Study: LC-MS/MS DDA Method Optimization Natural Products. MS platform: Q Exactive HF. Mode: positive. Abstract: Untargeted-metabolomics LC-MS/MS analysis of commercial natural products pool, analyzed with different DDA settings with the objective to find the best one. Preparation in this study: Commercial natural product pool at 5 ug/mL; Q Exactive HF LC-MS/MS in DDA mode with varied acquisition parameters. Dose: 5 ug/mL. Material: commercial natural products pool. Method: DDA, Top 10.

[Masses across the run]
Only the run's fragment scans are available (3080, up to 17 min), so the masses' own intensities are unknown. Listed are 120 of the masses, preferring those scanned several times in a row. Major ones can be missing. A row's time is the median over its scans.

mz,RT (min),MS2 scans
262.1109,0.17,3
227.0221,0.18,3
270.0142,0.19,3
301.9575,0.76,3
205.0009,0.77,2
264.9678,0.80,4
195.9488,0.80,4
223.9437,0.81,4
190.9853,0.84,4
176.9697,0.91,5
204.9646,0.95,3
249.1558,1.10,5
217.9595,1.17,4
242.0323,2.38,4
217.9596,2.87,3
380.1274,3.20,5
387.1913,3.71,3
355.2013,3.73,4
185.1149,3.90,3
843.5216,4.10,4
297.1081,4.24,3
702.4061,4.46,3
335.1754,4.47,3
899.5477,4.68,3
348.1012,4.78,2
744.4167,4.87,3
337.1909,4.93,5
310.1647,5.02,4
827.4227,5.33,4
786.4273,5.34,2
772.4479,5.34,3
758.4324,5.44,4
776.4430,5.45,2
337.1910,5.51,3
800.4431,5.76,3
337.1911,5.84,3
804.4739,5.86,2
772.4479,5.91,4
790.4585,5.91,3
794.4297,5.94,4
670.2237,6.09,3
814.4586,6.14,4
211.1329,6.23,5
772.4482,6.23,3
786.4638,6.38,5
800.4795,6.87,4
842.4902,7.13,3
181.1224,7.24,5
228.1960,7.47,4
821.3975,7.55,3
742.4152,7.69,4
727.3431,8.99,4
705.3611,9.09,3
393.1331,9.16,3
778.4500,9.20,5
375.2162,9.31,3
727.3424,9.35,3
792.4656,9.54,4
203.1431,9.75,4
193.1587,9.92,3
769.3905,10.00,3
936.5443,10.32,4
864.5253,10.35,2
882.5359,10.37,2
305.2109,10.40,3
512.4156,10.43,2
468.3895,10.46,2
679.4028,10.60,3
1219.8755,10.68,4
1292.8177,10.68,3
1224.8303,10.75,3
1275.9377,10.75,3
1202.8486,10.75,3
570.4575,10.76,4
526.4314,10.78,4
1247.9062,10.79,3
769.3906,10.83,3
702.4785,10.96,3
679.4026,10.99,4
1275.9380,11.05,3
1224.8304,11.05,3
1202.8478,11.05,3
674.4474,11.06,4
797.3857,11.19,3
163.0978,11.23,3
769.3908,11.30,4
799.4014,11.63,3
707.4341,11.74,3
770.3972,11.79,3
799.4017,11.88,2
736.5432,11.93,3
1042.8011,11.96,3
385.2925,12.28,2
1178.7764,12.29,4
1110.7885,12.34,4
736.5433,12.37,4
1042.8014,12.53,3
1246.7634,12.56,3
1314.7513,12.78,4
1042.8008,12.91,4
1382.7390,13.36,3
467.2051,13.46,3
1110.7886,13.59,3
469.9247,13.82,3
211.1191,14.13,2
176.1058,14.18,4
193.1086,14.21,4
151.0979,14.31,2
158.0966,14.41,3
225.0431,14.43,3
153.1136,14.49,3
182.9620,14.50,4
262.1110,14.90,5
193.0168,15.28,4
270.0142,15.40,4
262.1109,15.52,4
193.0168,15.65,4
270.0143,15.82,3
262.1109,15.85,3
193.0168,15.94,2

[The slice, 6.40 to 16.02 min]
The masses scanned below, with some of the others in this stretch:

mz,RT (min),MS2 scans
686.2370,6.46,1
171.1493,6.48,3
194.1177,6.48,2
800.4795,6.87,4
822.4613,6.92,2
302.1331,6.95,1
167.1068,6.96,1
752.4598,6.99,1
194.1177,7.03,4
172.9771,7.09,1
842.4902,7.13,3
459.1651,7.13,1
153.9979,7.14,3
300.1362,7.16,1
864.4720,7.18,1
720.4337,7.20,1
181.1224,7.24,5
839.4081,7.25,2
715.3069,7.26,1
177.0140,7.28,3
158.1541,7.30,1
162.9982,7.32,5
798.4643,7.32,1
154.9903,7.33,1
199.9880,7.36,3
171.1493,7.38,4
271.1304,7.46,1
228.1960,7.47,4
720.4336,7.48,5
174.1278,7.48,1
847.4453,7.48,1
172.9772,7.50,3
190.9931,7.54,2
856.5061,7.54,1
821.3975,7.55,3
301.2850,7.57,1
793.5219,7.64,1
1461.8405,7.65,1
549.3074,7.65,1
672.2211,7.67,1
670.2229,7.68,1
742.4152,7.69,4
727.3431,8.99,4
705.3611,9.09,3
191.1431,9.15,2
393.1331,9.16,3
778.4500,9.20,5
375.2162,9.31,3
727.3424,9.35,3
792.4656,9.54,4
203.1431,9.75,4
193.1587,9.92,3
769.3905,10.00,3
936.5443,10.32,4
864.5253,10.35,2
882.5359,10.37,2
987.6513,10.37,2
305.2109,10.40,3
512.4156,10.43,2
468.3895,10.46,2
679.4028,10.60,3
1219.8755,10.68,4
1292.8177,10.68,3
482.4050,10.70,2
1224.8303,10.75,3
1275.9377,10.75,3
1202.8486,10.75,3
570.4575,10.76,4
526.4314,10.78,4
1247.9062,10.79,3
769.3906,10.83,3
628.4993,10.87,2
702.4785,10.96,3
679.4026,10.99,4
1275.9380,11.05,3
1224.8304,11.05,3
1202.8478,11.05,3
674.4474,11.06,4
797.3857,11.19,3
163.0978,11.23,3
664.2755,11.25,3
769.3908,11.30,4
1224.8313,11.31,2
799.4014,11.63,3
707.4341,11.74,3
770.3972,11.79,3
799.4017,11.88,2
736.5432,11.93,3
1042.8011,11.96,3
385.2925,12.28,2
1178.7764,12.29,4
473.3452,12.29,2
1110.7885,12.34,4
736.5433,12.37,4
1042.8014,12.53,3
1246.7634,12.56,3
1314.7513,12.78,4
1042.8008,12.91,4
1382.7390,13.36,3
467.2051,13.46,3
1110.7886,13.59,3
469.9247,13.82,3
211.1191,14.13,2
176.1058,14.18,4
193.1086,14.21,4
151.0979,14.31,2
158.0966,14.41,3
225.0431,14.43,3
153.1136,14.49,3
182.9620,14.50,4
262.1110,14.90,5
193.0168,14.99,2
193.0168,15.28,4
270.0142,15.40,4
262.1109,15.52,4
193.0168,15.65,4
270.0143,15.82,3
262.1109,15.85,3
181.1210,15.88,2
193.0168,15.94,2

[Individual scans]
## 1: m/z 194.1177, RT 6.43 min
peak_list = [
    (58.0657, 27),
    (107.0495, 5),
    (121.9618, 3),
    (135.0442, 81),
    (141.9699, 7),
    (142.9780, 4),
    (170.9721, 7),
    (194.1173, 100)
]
[M]+ of C11H16NO2; best candidate, uncertain: (4-carboxyphenyl)methyl-trimethylazanium, C[N+](C)(C)Cc1ccc(C(=O)O)cc1. (p = 0.57).
Chance of each structure for C11H16NO2 [M]+:
  (4-carboxyphenyl)methyl-trimethylazanium, C[N+](C)(C)Cc1ccc(C(=O)O)cc1, p=57%
  (3-carboxyphenyl)methyl-trimethylazanium, C[N+](C)(C)Cc1cccc(C(=O)O)c1, p=6%
  not listed, p=37%
Peak assignments:
  194.1173 precursor
  135.0442 C8H7O2+ (C3H9N lost)
  107.0495 C7H7O+ (C4H9NO lost)
  58.0657 C3H8N+

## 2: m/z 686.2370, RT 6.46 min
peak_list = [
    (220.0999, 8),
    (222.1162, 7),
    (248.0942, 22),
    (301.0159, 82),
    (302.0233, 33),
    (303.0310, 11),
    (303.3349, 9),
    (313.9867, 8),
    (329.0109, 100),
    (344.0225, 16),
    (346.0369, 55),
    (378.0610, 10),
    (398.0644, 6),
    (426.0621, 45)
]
Ion formula probably C33H43BrN5O6+. What was isolated is the M+2 isotope of that ion.

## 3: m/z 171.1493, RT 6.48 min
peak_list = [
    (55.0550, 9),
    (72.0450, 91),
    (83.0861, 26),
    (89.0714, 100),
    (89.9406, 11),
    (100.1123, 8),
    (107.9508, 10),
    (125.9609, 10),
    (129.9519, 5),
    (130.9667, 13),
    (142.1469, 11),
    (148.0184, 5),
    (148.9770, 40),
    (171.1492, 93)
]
Likely formula C9H18N2O ([M+H]+, ion C9H19N2O+). (p = 0.87).
Chance of each structure for C9H18N2O [M+H]+:
  3-Cyclohexyl-1,1-dimethylurea, CN(C)C(=O)NC1CCCCC1, p=49%
  not listed, p=51%
Peak assignments:
  171.1492 precursor
  100.1123 C6H14N+ (C3H5NO lost)
  89.0714 C3H9N2O+ (C6H10 lost)
  83.0861 C6H11+ (C3H8N2O lost)
  72.0450 C3H6NO+ (C6H13N lost)
  55.0550 C4H7+

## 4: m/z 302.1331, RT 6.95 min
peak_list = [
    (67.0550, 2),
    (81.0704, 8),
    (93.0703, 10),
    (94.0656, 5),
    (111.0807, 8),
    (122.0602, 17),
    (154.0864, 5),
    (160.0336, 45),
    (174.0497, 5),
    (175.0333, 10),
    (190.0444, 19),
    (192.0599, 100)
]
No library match. Formula: undetermined. Fragments with one fitting formula: 122.0602 C7H8NO+, 111.0807 C7H11O+, 93.0703 C7H9+, 81.0704 C6H9+.

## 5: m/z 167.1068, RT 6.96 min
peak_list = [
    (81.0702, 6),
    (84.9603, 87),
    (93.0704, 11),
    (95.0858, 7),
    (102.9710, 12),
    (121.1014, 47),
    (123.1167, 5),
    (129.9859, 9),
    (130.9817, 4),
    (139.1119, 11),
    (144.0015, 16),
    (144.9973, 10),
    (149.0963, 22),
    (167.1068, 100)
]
The ion is C10H15O2+.

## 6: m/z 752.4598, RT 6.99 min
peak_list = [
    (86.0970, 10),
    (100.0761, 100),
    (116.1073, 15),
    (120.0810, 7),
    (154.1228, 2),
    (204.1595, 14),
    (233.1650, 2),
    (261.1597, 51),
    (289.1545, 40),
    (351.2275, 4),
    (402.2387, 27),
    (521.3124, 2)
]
Tentatively CC(C)CC(NC(=O)C(Cc1ccccc1)NC(=O)C(CC(C)(C)C)NC(=O)C(CCc1ccccc1)NC(=O)CN1CCOCC1)C(=O)C(C)(O)CO or a related isomer (C41H61N5O8, [M+H]+). (p = 0.52). Likely class: Carboxylic acids and derivatives.
Peak assignments:
  402.2387 C22H32N3O4+
  351.2275 C19H31N2O4+
  289.1545 C16H21N2O3+
  261.1597 C15H21N2O2+
  204.1595 C10H22NO3+
  120.0810 C8H10N+
  116.1073 C6H14NO+
  100.0761 C5H10NO+
  86.0970 C5H12N+

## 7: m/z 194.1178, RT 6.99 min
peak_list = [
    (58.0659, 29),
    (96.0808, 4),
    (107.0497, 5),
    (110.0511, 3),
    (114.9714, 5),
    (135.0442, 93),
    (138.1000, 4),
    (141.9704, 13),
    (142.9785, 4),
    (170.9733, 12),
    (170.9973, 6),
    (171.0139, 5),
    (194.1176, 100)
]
Likely formula C11H15NO2 ([M+H]+, ion C11H16NO2+). A better scan would help confirm this. (p = 0.86).
Chance of each structure for C11H15NO2 [M+H]+:
  1,3-Benzodioxolylbutanamine, CCC(N)Cc1ccc2c(c1)OCO2, p=25%
  CNC(C)Cc1cccc(C(=O)O)c1 (in silico), p=3%
  3-[[ethyl(methyl)amino]methyl]benzoic acid, CCN(C)Cc1cccc(C(=O)O)c1, p=3%
  not listed, p=69%
Peak assignments:
  194.1176 precursor
  135.0442 C8H7O2+ (C3H9N lost)
  107.0497 C7H7O+ (C4H9NO lost)
  96.0808 C6H10N+ (C5H6O2 lost)
  58.0659 C3H8N+

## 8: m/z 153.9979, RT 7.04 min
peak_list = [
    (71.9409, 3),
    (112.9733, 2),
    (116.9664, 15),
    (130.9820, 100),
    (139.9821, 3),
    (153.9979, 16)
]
Reads as inorganic or metal-containing ion. (p = 0.80)

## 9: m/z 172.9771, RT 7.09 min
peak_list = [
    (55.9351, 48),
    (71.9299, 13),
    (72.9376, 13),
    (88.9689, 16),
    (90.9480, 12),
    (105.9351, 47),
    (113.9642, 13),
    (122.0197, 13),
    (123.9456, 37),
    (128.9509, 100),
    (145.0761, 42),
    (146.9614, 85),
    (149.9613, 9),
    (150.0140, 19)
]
Reads as inorganic or metal-containing ion. (p = 0.80)

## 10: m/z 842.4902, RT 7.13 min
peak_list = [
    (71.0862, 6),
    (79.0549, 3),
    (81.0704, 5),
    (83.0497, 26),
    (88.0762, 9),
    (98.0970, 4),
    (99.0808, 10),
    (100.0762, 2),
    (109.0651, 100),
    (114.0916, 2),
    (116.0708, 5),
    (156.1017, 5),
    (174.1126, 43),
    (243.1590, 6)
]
Tentatively CCCCCC(=O)OC1C(C)OC(OC2C(C)OC(OC3C(CC=O)CC(C)C(O)C=CC=CCC(C)OC(=O)CC(OC(C)=O)C3OC)C(O)C2N(C)C)CC1(C)O or a related isomer (C43H71NO15, [M+H]+). (p = 0.53). Likely class: Carboxylic acids and derivatives.
Chance of each structure for C43H71NO15 [M+H]+:
  CCCCCC(=O)OC1C(C)OC(OC2C(C)OC(OC3C(CC=O)CC(C)C(O)C=CC=CCC(C)OC(=O)CC(OC(C)=O)C3OC)C(O)C2N(C)C)CC1(C)O, p=16%
  COC1C(OC(C)=O)CC(=O)OC(C)CC=CC=CC(O)C(C)CC(CC=O)C1OC1OC(C)C(OC2CC(C)(O)C(OC(=O)CCC(C)C)C(C)O2)C(N(C)C)C1O, p=10%
  CCC(=O)OC1CC(=O)OC(C)CC=CC=CC(O)C(C)CC(CC=O)C(OC2OC(C)C(OC3CC(C)(O)C(OC(=O)CC(C)C)C(C)O3)C(N(C)C)C2O)C1OC, p=3%
  not listed, p=71%
Peak assignments:
  243.1590 C13H23O4+
  174.1126 C8H16NO3+
  156.1017 C8H14NO2+
  116.0708 C5H10NO2+
  109.0651 C7H9O+
  99.0808 C6H11O+
  88.0762 C4H10NO+
  83.0497 C5H7O+
  81.0704 C6H9+
  71.0862 C5H11+

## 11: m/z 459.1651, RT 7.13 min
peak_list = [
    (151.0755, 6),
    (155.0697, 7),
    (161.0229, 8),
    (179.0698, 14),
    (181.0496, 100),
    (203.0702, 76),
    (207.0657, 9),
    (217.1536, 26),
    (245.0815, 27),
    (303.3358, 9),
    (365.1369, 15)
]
Ion formula probably C24H27O9+. (p = 0.86).
Peak assignments:
  245.0815 C14H13O4+
  207.0657 C11H11O4+
  203.0702 C12H11O3+
  181.0496 C9H9O4+
  179.0698 C10H11O3+
  161.0229 C9H5O3+
  155.0697 C8H11O3+
  151.0755 C9H11O2+

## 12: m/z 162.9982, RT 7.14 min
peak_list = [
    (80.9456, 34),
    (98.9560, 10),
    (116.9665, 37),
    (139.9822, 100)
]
Reads as inorganic or metal-containing ion. (p = 0.80)

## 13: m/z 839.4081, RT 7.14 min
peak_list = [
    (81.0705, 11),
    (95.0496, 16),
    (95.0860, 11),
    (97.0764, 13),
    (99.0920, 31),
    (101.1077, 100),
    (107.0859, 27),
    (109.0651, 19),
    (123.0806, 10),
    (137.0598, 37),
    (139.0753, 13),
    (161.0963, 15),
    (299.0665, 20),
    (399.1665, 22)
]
Likely formula C43H58N4O13 ([M+H]+, ion C43H59N4O13+). (p = 0.93). Likely class: Naphthofurans.
Chance of each structure for C43H58N4O13 [M+H]+:
  COC1C=COC2(C)Oc3c(C)c(O)c4c(O)c(c(C=NN5CCN(C)CC5)c(O)c4c3C2=O)NC(=O)C(C)=CC=CC(C)(O)C(O)C(C)C(O)C(C)C(OC(C)=O)C1C, p=15%
  COC1C=COC2(C)Oc3c(C)c(O)c4c(O)c(c(C=NN5CCN(C)CC5)c(O)c4c3C2=O)NC(=O)C(C)=CC=CC(CO)C(O)C(C)C(O)C(C)C(OC(C)=O)C1C, p=8%
  COC1C=COC2(C)Oc3c(C)c(O)c4c(O)c(c(C=NN5CCN(C)CC5)c(O)c4c3C2=O)NC(=O)C(C)=CC2OC2C(C)C(O)C(C)C(O)C(C)C(OC(C)=O)C1C, p=5%
  not listed, p=72%
Peak assignments:
  299.0665 C15H11N2O5+
  161.0963 C11H13O+
  139.0753 C8H11O2+
  137.0598 C8H9O2+
  123.0806 C8H11O+
  109.0651 C7H9O+
  107.0859 C8H11+
  101.1077 C5H13N2+
  99.0920 C5H11N2+
  97.0764 C5H9N2+
  95.0860 C7H11+
  95.0496 C6H7O+
  81.0705 C6H9+

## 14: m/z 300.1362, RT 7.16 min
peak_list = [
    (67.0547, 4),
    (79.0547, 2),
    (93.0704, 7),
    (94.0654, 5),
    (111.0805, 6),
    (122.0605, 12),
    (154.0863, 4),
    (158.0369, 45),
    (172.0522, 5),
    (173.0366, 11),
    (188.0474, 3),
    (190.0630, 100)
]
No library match. Formula candidates: C14H23NO4P+, score 0.33; C15H23ClNO3+, score 0.12. Fragments with one fitting formula: 122.0605 C7H8NO+, 111.0805 C7H11O+, 93.0704 C7H9+.

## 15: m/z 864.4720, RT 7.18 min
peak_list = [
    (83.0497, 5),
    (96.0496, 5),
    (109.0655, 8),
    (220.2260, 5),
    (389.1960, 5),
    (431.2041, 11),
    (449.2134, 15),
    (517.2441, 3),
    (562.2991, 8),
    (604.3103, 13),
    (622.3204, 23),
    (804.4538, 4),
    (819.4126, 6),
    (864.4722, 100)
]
Comes out with scan 10, and together they fit one molecule, C43H71NO15, as [M+H]+ there and [M+Na]+ here. That would make the ion C43H71NNaO15+.
Chance of each structure for C43H71NO15 [M+Na]+:
  COC1C(OC(C)=O)CC(=O)OC(C)CC=CC=CC(O)C(C)CC(CC=O)C1OC1OC(C)C(OC2CC(C)(O)C(OC(=O)CCC(C)C)C(C)O2)C(N(C)C)C1O, p=14%
  CCCCCC(=O)OC1C(C)OC(OC2C(C)OC(OC3C(CC=O)CC(C)C(O)C=CC=CCC(C)OC(=O)CC(OC(C)=O)C3OC)C(O)C2N(C)C)CC1(C)O, p=13%
  COC1C(OC(C)=O)CC(=O)OC(C)CC=CC=CC(O)C(C)CC(CC=O)C1OC1OC(C)C(OC2CC(C)(OC)C(OC(=O)CC(C)C)C(C)O2)C(N(C)C)C1O, p=10%
  not listed, p=63%
Peak assignments:
  864.4722 precursor
  819.4126 C41H64NaO15+ (C2H7N lost)
  622.3204 C30H49NNaO11+
  604.3103 C30H47NNaO10+
  562.2991 C28H45NNaO9+
  517.2441 C28H37O9+
  449.2134 C34H27N+•
  431.2041 C22H32NaO7+
  389.1960 C22H29O6+
  109.0655 C7H9O+
  83.0497 C5H7O+

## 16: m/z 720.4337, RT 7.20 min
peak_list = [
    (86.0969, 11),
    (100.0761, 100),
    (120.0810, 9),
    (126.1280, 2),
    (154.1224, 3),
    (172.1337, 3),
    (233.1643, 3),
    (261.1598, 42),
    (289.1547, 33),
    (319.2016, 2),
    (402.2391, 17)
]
Likely Carfilzomib, CC(C)CC(NC(=O)C(CCc1ccccc1)NC(=O)CN1CCOCC1)C(=O)NC(Cc1ccccc1)C(=O)NC(CC(C)C)C(=O)C1(C)CO1 or a close isomer (C40H57N5O7, [M+H]+). (p = 0.80). Likely class: Polypeptides.
Peak assignments:
  402.2391 C22H32N3O4+
  289.1547 C16H21N2O3+
  261.1598 C15H21N2O2+
  120.0810 C8H10N+
  100.0761 C5H10NO+
  86.0969 C5H12N+

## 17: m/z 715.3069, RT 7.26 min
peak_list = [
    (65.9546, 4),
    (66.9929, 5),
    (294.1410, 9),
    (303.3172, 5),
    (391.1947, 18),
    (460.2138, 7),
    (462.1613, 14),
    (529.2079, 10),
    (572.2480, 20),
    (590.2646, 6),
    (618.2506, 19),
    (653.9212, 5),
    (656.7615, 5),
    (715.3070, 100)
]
Likely formula C35H44N6O9 ([M+Na]+, ion C35H44N6NaO9+). A better scan would help confirm this. (p = 0.77).
Peak assignments:
  715.3070 precursor
  572.2480 C29H35N5NaO6+
  294.1410 C9H20N5O6+

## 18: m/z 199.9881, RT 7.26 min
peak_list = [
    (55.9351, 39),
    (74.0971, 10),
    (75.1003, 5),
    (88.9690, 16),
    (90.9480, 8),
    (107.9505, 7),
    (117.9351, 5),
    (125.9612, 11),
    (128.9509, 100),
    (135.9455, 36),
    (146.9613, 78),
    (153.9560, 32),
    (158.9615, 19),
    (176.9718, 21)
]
Reads as inorganic or metal-containing ion. (p = 0.80)

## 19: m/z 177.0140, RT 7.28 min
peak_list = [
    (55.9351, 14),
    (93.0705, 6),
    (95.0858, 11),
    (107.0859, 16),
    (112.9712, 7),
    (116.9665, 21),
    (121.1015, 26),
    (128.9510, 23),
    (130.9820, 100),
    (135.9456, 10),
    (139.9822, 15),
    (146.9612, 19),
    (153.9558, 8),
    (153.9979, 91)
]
Reads as inorganic or metal-containing ion. A better scan would help confirm this. (p = 0.78)

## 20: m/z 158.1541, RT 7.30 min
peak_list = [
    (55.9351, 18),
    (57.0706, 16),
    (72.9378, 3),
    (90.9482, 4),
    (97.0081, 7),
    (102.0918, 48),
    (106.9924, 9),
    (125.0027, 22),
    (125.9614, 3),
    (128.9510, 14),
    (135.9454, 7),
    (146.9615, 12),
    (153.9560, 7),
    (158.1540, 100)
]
Likely formula C9H19NO ([M+H]+, ion C9H20NO+).

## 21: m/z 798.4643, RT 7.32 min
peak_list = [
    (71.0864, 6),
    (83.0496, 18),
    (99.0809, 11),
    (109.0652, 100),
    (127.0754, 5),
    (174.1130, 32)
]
Tentatively CCC(=O)OC1CC(=O)OC(C)CC=CC=CC(O)C(C)CC(CC=O)C(OC2OC(C)C(OC3CC(C)(O)C(OC(=O)CC)C(C)O3)C(N(C)C)C2O)C1C or a related isomer (C41H67NO14, [M+H]+). (p = 0.53).
Peak assignments:
  174.1130 C8H16NO3+
  127.0754 C7H11O2+
  109.0652 C7H9O+
  99.0809 C6H11O+
  83.0496 C5H7O+
  71.0864 C5H11+

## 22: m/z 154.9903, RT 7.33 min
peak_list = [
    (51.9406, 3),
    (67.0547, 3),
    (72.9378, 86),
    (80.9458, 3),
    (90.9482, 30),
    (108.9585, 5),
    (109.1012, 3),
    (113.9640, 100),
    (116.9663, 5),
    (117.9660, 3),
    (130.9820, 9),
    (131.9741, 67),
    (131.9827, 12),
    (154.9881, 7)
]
Reads as inorganic or metal-containing ion. (p = 0.80)

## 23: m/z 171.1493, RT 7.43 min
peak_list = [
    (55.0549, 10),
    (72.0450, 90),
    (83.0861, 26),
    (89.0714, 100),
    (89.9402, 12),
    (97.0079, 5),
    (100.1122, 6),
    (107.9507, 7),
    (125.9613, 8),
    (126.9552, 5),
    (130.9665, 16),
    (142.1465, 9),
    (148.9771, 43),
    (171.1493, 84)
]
Likely formula C9H18N2O ([M+H]+, ion C9H19N2O+). (p = 0.87).
Chance of each structure for C9H18N2O [M+H]+:
  3-Cyclohexyl-1,1-dimethylurea, CN(C)C(=O)NC1CCCCC1, p=49%
  not listed, p=51%
Peak assignments:
  171.1493 precursor
  100.1122 C6H14N+ (C3H5NO lost)
  89.0714 C3H9N2O+ (C6H10 lost)
  83.0861 C6H11+ (C3H8N2O lost)
  72.0450 C3H6NO+ (C6H13N lost)
  55.0549 C4H7+

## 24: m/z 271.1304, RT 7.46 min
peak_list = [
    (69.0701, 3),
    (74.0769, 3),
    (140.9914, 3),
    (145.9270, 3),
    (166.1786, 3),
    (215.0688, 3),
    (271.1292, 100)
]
The ion is C15H20NaO3+. This ion alone may not settle the call.

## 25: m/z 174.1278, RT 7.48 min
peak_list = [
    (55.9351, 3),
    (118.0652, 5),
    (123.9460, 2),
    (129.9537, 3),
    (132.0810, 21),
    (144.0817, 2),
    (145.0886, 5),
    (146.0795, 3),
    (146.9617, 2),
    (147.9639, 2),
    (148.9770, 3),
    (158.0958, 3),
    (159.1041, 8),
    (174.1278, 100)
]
[M+H]+ of C12H15N, probably 2,2,4-Trimethyl-1,2-dihydroquinoline, CC1=CC(C)(C)Nc2ccccc21. (p = 0.89). Likely class: Quinolines and derivatives.
Chance of each structure for C12H15N [M+H]+:
  2,2,4-Trimethyl-1,2-dihydroquinoline, CC1=CC(C)(C)Nc2ccccc21, p=89%
  not listed, p=11%
Peak assignments:
  174.1278 precursor
  159.1041 C11H13N+•
  158.0958 C11H12N+ (CH4 lost)
  145.0886 C10H11N+•
  144.0817 C10H10N+ (C2H6 lost)
  132.0810 C9H10N+ (C3H6 lost)
  118.0652 C8H8N+ (C4H8 lost)

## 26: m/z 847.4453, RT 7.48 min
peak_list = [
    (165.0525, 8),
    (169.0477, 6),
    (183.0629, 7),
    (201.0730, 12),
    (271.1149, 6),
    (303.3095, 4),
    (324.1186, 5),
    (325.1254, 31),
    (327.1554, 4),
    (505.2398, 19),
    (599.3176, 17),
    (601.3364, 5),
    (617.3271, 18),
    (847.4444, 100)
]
Tentatively CCC1C=C(C)C(O)CC=CC=C(COC2OC(C)C(O)C(O)C2OC)C(=O)OC(C(C)O)CC=C(C)C=C(C)C1OC1OC(C)(C)C(OC(=O)C(C)C)C(O)C1O or a related isomer (C43H68O15, [M+Na]+). (p = 0.54). Likely class: Organooxygen compounds.
Peak assignments:
  847.4444 precursor
  325.1254 C14H22NaO7+
  324.1186 C14H21NaO7+•
  271.1149 C11H20NaO6+
  201.0730 C7H14NaO5+
  183.0629 C7H12NaO4+
  169.0477 C6H10NaO4+
  165.0525 C7H10NaO3+

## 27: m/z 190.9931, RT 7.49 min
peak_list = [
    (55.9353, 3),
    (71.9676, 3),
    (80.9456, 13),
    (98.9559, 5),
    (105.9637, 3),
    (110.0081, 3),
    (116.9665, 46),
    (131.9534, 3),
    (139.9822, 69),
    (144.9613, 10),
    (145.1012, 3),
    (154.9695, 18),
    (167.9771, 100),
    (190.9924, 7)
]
Reads as inorganic or metal-containing ion. (p = 0.80)

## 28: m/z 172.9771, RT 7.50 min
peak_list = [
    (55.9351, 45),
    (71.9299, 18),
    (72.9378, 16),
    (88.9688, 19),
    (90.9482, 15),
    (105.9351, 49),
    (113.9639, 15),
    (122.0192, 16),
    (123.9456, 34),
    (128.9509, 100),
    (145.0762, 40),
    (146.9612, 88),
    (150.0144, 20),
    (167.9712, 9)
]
Reads as inorganic or metal-containing ion. (p = 0.80)

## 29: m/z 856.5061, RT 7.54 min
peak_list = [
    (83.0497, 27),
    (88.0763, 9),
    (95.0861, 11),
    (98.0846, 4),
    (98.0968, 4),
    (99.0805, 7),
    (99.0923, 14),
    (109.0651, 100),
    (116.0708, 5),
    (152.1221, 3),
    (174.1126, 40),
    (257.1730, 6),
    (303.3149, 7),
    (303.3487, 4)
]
Tentatively CCCC(=O)OC1CC(=O)OC(C)CC=CC=CC(O)C(C)CC(CC=O)C(OC2OC(C)C(OC3CC(C)(O)C(OC(=O)CC(C)C)C(C)O3)C(N(C)C)C2O)C1OC or a related isomer (C44H73NO15, [M+H]+). (p = 0.53). Likely class: Carboxylic acids and derivatives.
Peak assignments:
  174.1126 C8H16NO3+
  116.0708 C5H10NO2+
  109.0651 C7H9O+
  99.0805 C6H11O+
  98.0968 C6H12N+
  95.0861 C7H11+
  88.0763 C4H10NO+
  83.0497 C5H7O+

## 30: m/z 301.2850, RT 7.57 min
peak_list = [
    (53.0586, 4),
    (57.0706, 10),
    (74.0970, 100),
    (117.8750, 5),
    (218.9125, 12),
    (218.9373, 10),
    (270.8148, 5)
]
Ion formula probably C17H37N2O2+. A better scan would help confirm this. (p = 0.86).
Peak assignments:
  74.0970 C4H12N+
  57.0706 C4H9+

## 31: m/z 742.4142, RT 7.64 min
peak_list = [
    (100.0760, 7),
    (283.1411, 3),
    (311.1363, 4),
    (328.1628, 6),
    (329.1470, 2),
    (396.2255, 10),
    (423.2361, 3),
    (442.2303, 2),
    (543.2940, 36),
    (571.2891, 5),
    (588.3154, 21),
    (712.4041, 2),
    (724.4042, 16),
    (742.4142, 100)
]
Likely Carfilzomib, CC(C)CC(NC(=O)C(CCc1ccccc1)NC(=O)CN1CCOCC1)C(=O)NC(Cc1ccccc1)C(=O)NC(CC(C)C)C(=O)C1(C)CO1 or a close isomer (C40H57N5O7, [M+Na]+). (p = 0.75). Likely class: Polypeptides.
Peak assignments:
  742.4142 precursor
  724.4042 C40H55N5NaO6+ (H2O lost)
  712.4041 C39H55N5NaO6+ (CH2O lost)
  588.3154 C31H43N5NaO5+
  571.2891 C31H40N4NaO5+
  543.2940 C30H40N4NaO4+
  442.2303 C19H32N5O7+
  329.1470 C16H22N2NaO4+
  100.0760 C5H10NO+

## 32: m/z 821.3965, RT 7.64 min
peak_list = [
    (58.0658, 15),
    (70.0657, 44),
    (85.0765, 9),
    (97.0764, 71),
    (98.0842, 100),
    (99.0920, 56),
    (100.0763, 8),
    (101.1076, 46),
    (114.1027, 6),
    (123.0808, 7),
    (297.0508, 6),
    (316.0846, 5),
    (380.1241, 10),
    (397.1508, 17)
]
[M+H]+ of C43H56N4O12; best candidate, uncertain: COC1C=COC2(C)Oc3c(C)c(O)c4c(c3C2=O)C(=O)C(C=NN2CCN(C)CC2)=C(NC(=O)C(C)=CC=CC(C)C(O)C(C)C(O)C(C)C(OC(C)=O)C1C)C4=O. (p = 0.65). Likely class: Naphthofurans.
Chance of each structure for C43H56N4O12 [M+H]+:
  COC1C=COC2(C)Oc3c(C)c(O)c4c(c3C2=O)C(=O)C(C=NN2CCN(C)CC2)=C(NC(=O)C(C)=CC=CC(C)C(O)C(C)C(O)C(C)C(OC(C)=O)C1C)C4=O, p=65%
  not listed, p=35%
Peak assignments:
  380.1241 C20H18N3O5+
  297.0508 C15H9N2O5+
  123.0808 C8H11O+
  114.1027 C5H12N3+
  101.1076 C5H13N2+
  100.0763 C5H10NO+
  99.0920 C5H11N2+
  97.0764 C5H9N2+
  85.0765 C4H9N2+
  70.0657 C4H8N+
  58.0658 C3H8N+

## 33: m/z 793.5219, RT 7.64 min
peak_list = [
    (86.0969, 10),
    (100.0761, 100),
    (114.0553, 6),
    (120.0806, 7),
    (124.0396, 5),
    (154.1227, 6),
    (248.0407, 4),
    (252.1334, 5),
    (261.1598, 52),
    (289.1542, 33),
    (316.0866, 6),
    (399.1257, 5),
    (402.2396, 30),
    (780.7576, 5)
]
Ion formula probably C44H69N6O7+. (p = 0.88). Likely class: Carboxylic acids and derivatives.
Peak assignments:
  402.2396 C22H32N3O4+
  289.1542 C16H21N2O3+
  261.1598 C15H21N2O2+
  154.1227 C9H16NO+
  124.0396 C6H6NO2+
  120.0806 C8H10N+
  114.0553 C5H8NO2+
  100.0761 C5H10NO+
  86.0969 C5H12N+

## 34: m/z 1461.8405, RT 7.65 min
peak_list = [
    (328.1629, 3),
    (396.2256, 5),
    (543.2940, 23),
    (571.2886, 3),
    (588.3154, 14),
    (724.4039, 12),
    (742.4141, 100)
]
Elutes with scan 31, and the two masses fit one molecule, C40H57N5O7, as [M+Na]+ there and [2M+Na]+ here. So this ion is probably C80H114N10NaO14+.

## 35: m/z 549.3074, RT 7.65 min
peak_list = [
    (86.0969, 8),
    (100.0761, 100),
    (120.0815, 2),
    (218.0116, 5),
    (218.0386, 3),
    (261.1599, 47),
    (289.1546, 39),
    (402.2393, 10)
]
Ion formula probably C31H41N4O5+. (p = 0.76).
Chance of each structure for C31H42N4O6 [M+H-H2O]+:
  CC(C)CC(NC(=O)C(CCc1ccccc1)NC(=O)CN1CCOCC1)C(=O)NC(Cc1ccccc1)C(=O)O, p=21%
  not listed, p=79%
Peak assignments:
  402.2393 C22H32N3O4+
  289.1546 C16H21N2O3+
  261.1599 C15H21N2O2+
  100.0761 C5H10NO+
  86.0969 C5H12N+

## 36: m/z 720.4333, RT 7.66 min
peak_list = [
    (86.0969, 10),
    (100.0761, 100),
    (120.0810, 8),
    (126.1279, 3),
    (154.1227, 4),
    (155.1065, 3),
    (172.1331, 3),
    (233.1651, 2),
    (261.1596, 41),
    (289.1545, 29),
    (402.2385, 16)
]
Likely Carfilzomib, CC(C)CC(NC(=O)C(CCc1ccccc1)NC(=O)CN1CCOCC1)C(=O)NC(Cc1ccccc1)C(=O)NC(CC(C)C)C(=O)C1(C)CO1 or a close isomer (C40H57N5O7, [M+H]+). (p = 0.80). Likely class: Polypeptides.
Peak assignments:
  402.2385 C22H32N3O4+
  289.1545 C16H21N2O3+
  261.1596 C15H21N2O2+
  154.1227 C9H16NO+
  120.0810 C8H10N+
  100.0761 C5H10NO+
  86.0969 C5H12N+

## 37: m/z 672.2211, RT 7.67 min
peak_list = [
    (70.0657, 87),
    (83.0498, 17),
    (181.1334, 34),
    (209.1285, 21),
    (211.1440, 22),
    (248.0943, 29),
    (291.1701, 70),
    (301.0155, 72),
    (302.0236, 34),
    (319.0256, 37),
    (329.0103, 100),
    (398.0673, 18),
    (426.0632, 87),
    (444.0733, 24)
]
Ion formula probably C32H41BrN5O6+. What was isolated is the M+2 isotope of that ion. (p = 0.60)

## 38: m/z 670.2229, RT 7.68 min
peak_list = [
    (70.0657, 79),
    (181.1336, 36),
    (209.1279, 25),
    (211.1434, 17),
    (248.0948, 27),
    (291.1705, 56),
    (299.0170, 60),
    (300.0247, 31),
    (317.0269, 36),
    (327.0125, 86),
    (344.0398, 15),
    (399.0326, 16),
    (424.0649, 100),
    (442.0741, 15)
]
Tentatively CC(C)CC1C(=O)N2CCCC2C2(O)OC(NC(=O)C3(O)C=C4c5cccc6[nH]c(Br)c(c56)CC4N(C)C3)(C(C)C)C(=O)N12 or a related isomer (C32H40BrN5O6, [M+H]+). (p = 0.52). Likely class: Ergoline and derivatives.
Chance of each structure for C32H40BrN5O6 [M+H]+:
  CC(C)CC1C(=O)N2CCCC2C2(O)OC(NC(=O)C3(O)C=C4c5cccc6[nH]c(Br)c(c56)CC4N(C)C3)(C(C)C)C(=O)N12, p=26%
  CCC(C)C1C(=O)N2CCCC2C2(O)OC(NC(=O)C3(O)C=C4c5cccc6[nH]c(Br)c(c56)CC4N(C)C3)(C(C)C)C(=O)N12 (in silico), p=6%
  not listed, p=68%
Peak assignments:
  442.0741 C18H23BrN2O6+•
  424.0649 C21H19BrN3O2+
  344.0398 C16H15BrN3O+
  327.0125 C16H12BrN2O+
  291.1705 C16H23N2O3+
  248.0948 C16H12N2O+•
  211.1434 C11H19N2O2+
  209.1279 C11H17N2O2+
  181.1336 C10H17N2O+
  70.0657 C4H8N+

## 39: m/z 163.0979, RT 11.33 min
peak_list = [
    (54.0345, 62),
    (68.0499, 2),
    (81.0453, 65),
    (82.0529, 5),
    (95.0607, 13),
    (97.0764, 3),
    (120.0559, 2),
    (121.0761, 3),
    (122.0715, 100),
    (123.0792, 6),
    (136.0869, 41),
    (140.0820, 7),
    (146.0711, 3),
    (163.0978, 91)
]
The ion is C8H11N4+. (p = 1.00).
Peak assignments:
  163.0978 precursor
  136.0869 C7H10N3+ (HCN lost)
  122.0715 C6H8N3+ (C2H3N lost)
  95.0607 C5H7N2+ (C3H4N2 lost)
  81.0453 C4H5N2+ (C4H6N2 lost)
  54.0345 C3H4N+

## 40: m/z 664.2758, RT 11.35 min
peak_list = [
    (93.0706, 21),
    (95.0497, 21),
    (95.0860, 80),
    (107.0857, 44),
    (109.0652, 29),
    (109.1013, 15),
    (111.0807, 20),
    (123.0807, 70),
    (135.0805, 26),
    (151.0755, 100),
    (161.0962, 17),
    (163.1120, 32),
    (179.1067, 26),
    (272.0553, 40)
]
The ion is C36H42NO11+. (p = 0.93).
Peak assignments:
  272.0553 C14H10NO5+
  179.1067 C11H15O2+
  163.1120 C11H15O+
  161.0962 C11H13O+
  151.0755 C9H11O2+
  135.0805 C9H11O+
  123.0807 C8H11O+
  111.0807 C7H11O+
  109.1013 C8H13+
  109.0652 C7H9O+
  107.0857 C8H11+
  95.0860 C7H11+
  95.0497 C6H7O+
  93.0706 C7H9+

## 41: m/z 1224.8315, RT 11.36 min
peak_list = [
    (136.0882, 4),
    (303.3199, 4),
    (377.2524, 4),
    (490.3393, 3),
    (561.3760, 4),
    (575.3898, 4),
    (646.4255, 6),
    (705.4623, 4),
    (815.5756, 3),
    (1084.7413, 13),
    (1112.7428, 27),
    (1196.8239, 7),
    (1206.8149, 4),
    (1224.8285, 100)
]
Likely formula C62H111N11O12 ([M+Na]+, ion C62H111N11NaO12+). (p = 0.98). Likely class: Peptidomimetics.
Chance of each structure for C62H111N11O12 [M+Na]+:
  CC=CCC(C)C(O)C1C(=O)NC(CC)C(=O)N(C)CC(=O)N(C)C(C)C(=O)NC(C(C)C)C(=O)N(C)C(CC(C)C)C(=O)NC(CC(C)C)C(=O)NC(C)C(=O)N(C)C(CC(C)C)C(=O)N(C)C(CC(C)C)C(=O)N(C)C(C(C)C)C(=O)N1C, p=4%
  CC=CCC(C)C(O)C1C(=O)NC(CC)C(=O)N(C)CC(=O)N(C)C(C(C)CC)C(=O)NC(C(C)C)C(=O)N(C)C(CC(C)C)C(=O)NC(C)C(=O)NC(C)C(=O)N(C)C(CC(C)C)C(=O)N(C)C(CC(C)C)C(=O)N(C)C(C(C)C)C(=O)N1C, p=4%
  CC=CCC(C)C(O)C1C(=O)NC(CC)C(=O)N(C)CC(=O)N(C)C(CC(C)C)C(=O)NC(CC)C(=O)N(C)C(CC(C)C)C(=O)NC(CC)C(=O)NC(C)C(=O)N(C)C(CC(C)C)C(=O)N(C)C(CC(C)C)C(=O)N(C)C(C(C)C)C(=O)N1C, p=3%
  not listed, p=89%
Peak assignments:
  1224.8285 precursor
  136.0882 C9H12O+•

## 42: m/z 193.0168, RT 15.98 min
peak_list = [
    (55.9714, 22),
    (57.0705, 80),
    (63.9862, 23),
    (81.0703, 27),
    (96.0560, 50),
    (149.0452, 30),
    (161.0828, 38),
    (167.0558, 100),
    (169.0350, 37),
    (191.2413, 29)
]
Likely magnesium adduct ion: MgC8H9O2S+. A better scan would help confirm this. (p = 0.92)

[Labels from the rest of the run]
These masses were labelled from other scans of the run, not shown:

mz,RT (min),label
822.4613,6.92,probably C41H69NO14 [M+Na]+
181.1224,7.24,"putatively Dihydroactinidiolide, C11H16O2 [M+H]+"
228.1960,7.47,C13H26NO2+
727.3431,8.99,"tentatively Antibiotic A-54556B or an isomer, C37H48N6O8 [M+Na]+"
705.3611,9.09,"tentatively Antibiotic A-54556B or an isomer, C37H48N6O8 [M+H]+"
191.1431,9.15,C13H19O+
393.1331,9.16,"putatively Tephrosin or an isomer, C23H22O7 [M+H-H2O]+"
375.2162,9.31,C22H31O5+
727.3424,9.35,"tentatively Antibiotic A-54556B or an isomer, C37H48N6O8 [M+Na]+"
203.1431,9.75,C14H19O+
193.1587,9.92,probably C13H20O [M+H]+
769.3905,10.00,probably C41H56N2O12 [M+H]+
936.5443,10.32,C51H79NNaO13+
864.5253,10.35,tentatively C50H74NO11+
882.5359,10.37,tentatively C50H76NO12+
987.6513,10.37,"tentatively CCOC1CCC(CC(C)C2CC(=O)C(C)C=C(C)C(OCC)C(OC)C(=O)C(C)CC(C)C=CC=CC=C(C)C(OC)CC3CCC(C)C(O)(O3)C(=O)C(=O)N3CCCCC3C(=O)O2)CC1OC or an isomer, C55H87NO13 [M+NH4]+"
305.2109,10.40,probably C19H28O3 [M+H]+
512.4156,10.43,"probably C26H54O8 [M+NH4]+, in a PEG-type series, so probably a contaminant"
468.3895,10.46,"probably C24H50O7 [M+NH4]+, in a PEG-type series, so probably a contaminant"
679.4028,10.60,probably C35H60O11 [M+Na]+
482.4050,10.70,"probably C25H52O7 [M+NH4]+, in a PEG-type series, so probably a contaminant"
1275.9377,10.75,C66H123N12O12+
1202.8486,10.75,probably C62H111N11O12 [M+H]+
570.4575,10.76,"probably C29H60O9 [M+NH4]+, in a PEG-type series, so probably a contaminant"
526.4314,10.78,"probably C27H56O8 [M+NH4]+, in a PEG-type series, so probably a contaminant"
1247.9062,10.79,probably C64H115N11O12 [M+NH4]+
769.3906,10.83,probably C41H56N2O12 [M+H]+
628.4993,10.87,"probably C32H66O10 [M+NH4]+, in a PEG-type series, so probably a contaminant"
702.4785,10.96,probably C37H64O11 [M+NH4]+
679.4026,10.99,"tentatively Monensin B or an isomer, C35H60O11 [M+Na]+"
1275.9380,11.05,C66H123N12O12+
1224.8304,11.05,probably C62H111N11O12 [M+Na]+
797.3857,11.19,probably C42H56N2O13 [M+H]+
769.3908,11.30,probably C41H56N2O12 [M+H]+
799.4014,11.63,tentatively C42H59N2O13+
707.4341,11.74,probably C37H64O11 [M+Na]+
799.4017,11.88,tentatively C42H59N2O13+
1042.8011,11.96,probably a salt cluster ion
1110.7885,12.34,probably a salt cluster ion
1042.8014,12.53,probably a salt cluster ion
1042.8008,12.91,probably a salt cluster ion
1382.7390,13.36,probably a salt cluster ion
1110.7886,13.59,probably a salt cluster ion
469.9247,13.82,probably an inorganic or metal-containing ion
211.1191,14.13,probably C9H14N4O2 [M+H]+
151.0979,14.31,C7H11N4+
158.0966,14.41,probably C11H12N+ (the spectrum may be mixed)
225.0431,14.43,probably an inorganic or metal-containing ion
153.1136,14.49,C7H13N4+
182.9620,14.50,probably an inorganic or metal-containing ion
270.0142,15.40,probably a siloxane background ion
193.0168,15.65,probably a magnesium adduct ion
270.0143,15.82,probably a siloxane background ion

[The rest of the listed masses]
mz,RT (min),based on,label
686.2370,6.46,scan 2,perhaps an isotope peak of C33H43BrN5O6+
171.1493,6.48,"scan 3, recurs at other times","probably C9H18N2O [M+H]+ (perhaps background, or a peak's tail)"
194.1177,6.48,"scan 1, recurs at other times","tentatively (4-carboxyphenyl)methyl-trimethylazanium, C11H16NO2 [M]+, usually a lab contaminant (perhaps background, or a peak's tail)"
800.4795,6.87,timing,probably [M+H]+ of the molecule that gives 822.4613 (C41H69NO14)
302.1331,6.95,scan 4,unlabelled
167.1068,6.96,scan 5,probably C10H15O2+
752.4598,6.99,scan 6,"tentatively CC(C)CC(NC(=O)C(Cc1ccccc1)NC(=O)C(CC(C)(C)C)NC(=O)C(CCc1ccccc1)NC(=O)CN1CCOCC1)C(=O)C(C)(O)CO or an isomer, C41H61N5O8 [M+H]+"
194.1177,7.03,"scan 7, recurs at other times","probably C11H15NO2 [M+H]+ (perhaps background, or a peak's tail)"
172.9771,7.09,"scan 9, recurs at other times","probably an inorganic or metal-containing ion (perhaps background, or a peak's tail)"
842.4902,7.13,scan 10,"tentatively CCCCCC(=O)OC1C(C)OC(OC2C(C)OC(OC3C(CC=O)CC(C)C(O)C=CC=CCC(C)OC(=O)CC(OC(C)=O)C3OC)C(O)C2N(C)C)CC1(C)O or an isomer, C43H71NO15 [M+H]+"
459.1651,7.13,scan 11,tentatively C24H27O9+
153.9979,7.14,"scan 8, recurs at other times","probably an inorganic or metal-containing ion (perhaps background, or a peak's tail)"
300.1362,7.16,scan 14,unlabelled
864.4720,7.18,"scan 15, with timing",probably [M+Na]+ of the molecule that gives 842.4902 (C43H71NO15)
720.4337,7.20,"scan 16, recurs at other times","likely Carfilzomib or an isomer, C40H57N5O7 [M+H]+ (perhaps background, or a peak's tail)"
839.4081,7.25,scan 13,probably C43H58N4O13 [M+H]+
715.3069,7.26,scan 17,probably C35H44N6O9 [M+Na]+
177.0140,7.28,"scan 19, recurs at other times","probably an inorganic or metal-containing ion (perhaps background, or a peak's tail)"
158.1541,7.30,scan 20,probably C9H19NO [M+H]+
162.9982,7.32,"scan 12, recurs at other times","probably an inorganic or metal-containing ion (perhaps background, or a peak's tail)"
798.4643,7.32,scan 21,"tentatively CCC(=O)OC1CC(=O)OC(C)CC=CC=CC(O)C(C)CC(CC=O)C(OC2OC(C)C(OC3CC(C)(O)C(OC(=O)CC)C(C)O3)C(N(C)C)C2O)C1C or an isomer, C41H67NO14 [M+H]+"
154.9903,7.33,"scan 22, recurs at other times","probably an inorganic or metal-containing ion (perhaps background, or a peak's tail)"
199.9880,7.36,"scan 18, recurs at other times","probably an inorganic or metal-containing ion (perhaps background, or a peak's tail)"
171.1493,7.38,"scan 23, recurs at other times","probably C9H18N2O [M+H]+ (perhaps background, or a peak's tail)"
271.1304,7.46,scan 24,probably C15H20NaO3+
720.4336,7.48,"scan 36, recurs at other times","likely Carfilzomib or an isomer, C40H57N5O7 [M+H]+ (perhaps background, or a peak's tail)"
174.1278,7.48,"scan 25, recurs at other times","likely 2,2,4-Trimethyl-1,2-dihydroquinoline, C12H15N [M+H]+, usually a lab contaminant (perhaps background, or a peak's tail)"
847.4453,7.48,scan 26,"tentatively CCC1C=C(C)C(O)CC=CC=C(COC2OC(C)C(O)C(O)C2OC)C(=O)OC(C(C)O)CC=C(C)C=C(C)C1OC1OC(C)(C)C(OC(=O)C(C)C)C(O)C1O or an isomer, C43H68O15 [M+Na]+"
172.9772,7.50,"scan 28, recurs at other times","probably an inorganic or metal-containing ion (perhaps background, or a peak's tail)"
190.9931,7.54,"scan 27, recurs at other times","probably an inorganic or metal-containing ion (perhaps background, or a peak's tail)"
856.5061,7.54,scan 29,"tentatively CCCC(=O)OC1CC(=O)OC(C)CC=CC=CC(O)C(C)CC(CC=O)C(OC2OC(C)C(OC3CC(C)(O)C(OC(=O)CC(C)C)C(C)O3)C(N(C)C)C2O)C1OC or an isomer, C44H73NO15 [M+H]+"
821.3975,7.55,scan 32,"tentatively COC1C=COC2(C)Oc3c(C)c(O)c4c(c3C2=O)C(=O)C(C=NN2CCN(C)CC2)=C(NC(=O)C(C)=CC=CC(C)C(O)C(C)C(O)C(C)C(OC(C)=O)C1C)C4=O, C43H56N4O12 [M+H]+"
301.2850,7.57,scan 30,tentatively C17H37N2O2+
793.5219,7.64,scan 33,tentatively C44H69N6O7+
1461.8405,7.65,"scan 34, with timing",probably [2M+Na]+ of the molecule that gives 742.4152 (likely Carfilzomib or an isomer)
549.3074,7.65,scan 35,tentatively C31H41N4O5+
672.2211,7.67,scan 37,perhaps an isotope peak of C32H41BrN5O6+
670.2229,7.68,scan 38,"tentatively CC(C)CC1C(=O)N2CCCC2C2(O)OC(NC(=O)C3(O)C=C4c5cccc6[nH]c(Br)c(c56)CC4N(C)C3)(C(C)C)C(=O)N12 or an isomer, C32H40BrN5O6 [M+H]+"
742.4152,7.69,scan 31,"likely Carfilzomib or an isomer, C40H57N5O7 [M+Na]+"
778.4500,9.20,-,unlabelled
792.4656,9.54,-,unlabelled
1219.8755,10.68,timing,probably [M+NH4]+ of the molecule that gives 1202.8486 (C62H111N11O12)
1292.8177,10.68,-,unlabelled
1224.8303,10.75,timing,probably [M+Na]+ of the molecule that gives 1202.8486 (C62H111N11O12)
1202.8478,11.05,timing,probably [M+H]+ of the molecule that gives 1224.8304 (C62H111N11O12)
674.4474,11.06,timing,probably [M+NH4]+ of the molecule that gives 679.4026 (tentatively Monensin B or an isomer)
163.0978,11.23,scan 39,C8H11N4+
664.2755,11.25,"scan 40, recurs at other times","C36H42NO11+ (perhaps background, or a peak's tail)"
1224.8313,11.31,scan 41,probably C62H111N11O12 [M+Na]+
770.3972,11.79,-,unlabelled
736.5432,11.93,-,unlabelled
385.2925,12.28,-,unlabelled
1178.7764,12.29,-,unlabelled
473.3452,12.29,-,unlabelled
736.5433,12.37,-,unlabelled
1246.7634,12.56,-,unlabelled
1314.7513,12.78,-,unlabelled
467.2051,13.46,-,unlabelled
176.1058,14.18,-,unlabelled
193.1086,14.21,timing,probably [M+H-H2O]+ of the molecule that gives 211.1191 (C9H14N4O2)
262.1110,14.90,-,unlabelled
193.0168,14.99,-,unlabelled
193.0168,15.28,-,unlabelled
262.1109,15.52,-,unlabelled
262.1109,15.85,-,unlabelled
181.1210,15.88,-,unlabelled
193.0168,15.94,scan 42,probably a magnesium adduct ion

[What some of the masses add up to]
- At 6.92 min, 2 masses probably come from one molecule, C41H69NO14: 822.4613 [M+Na]+ and 800.4795 [M+H]+.
- At 7.13 min, 2 masses probably come from one molecule, tentatively CCCCCC(=O)OC1C(C)OC(OC2C(C)OC(OC3C(CC=O)CC(C)C(O)C=CC=CCC(C)OC(=O)CC(OC(C)=O)C3OC)C(O)C2N(C)C)CC1(C)O or an isomer (C43H71NO15): 842.4902 [M+H]+ and 864.4720 [M+Na]+.
- At 7.69 min, 2 masses probably come from one molecule, likely Carfilzomib or an isomer (C40H57N5O7): 742.4152 [M+Na]+ and 1461.8405 [2M+Na]+.
- At 10.75 min, 3 masses probably come from one molecule, C62H111N11O12: 1202.8486 [M+H]+, 1224.8303 [M+Na]+ and 1219.8755 [M+NH4]+.
- At 10.99 min, 2 masses probably come from one molecule, tentatively Monensin B or an isomer (C35H60O11): 679.4026 [M+Na]+ and 674.4474 [M+NH4]+.
- At 11.05 min, 2 masses probably come from one molecule, C62H111N11O12: 1224.8304 [M+Na]+ and 1202.8478 [M+H]+.
- At 14.13 min, 2 masses probably come from one molecule, C9H14N4O2: 211.1191 [M+H]+ and 193.1086 [M+H-H2O]+.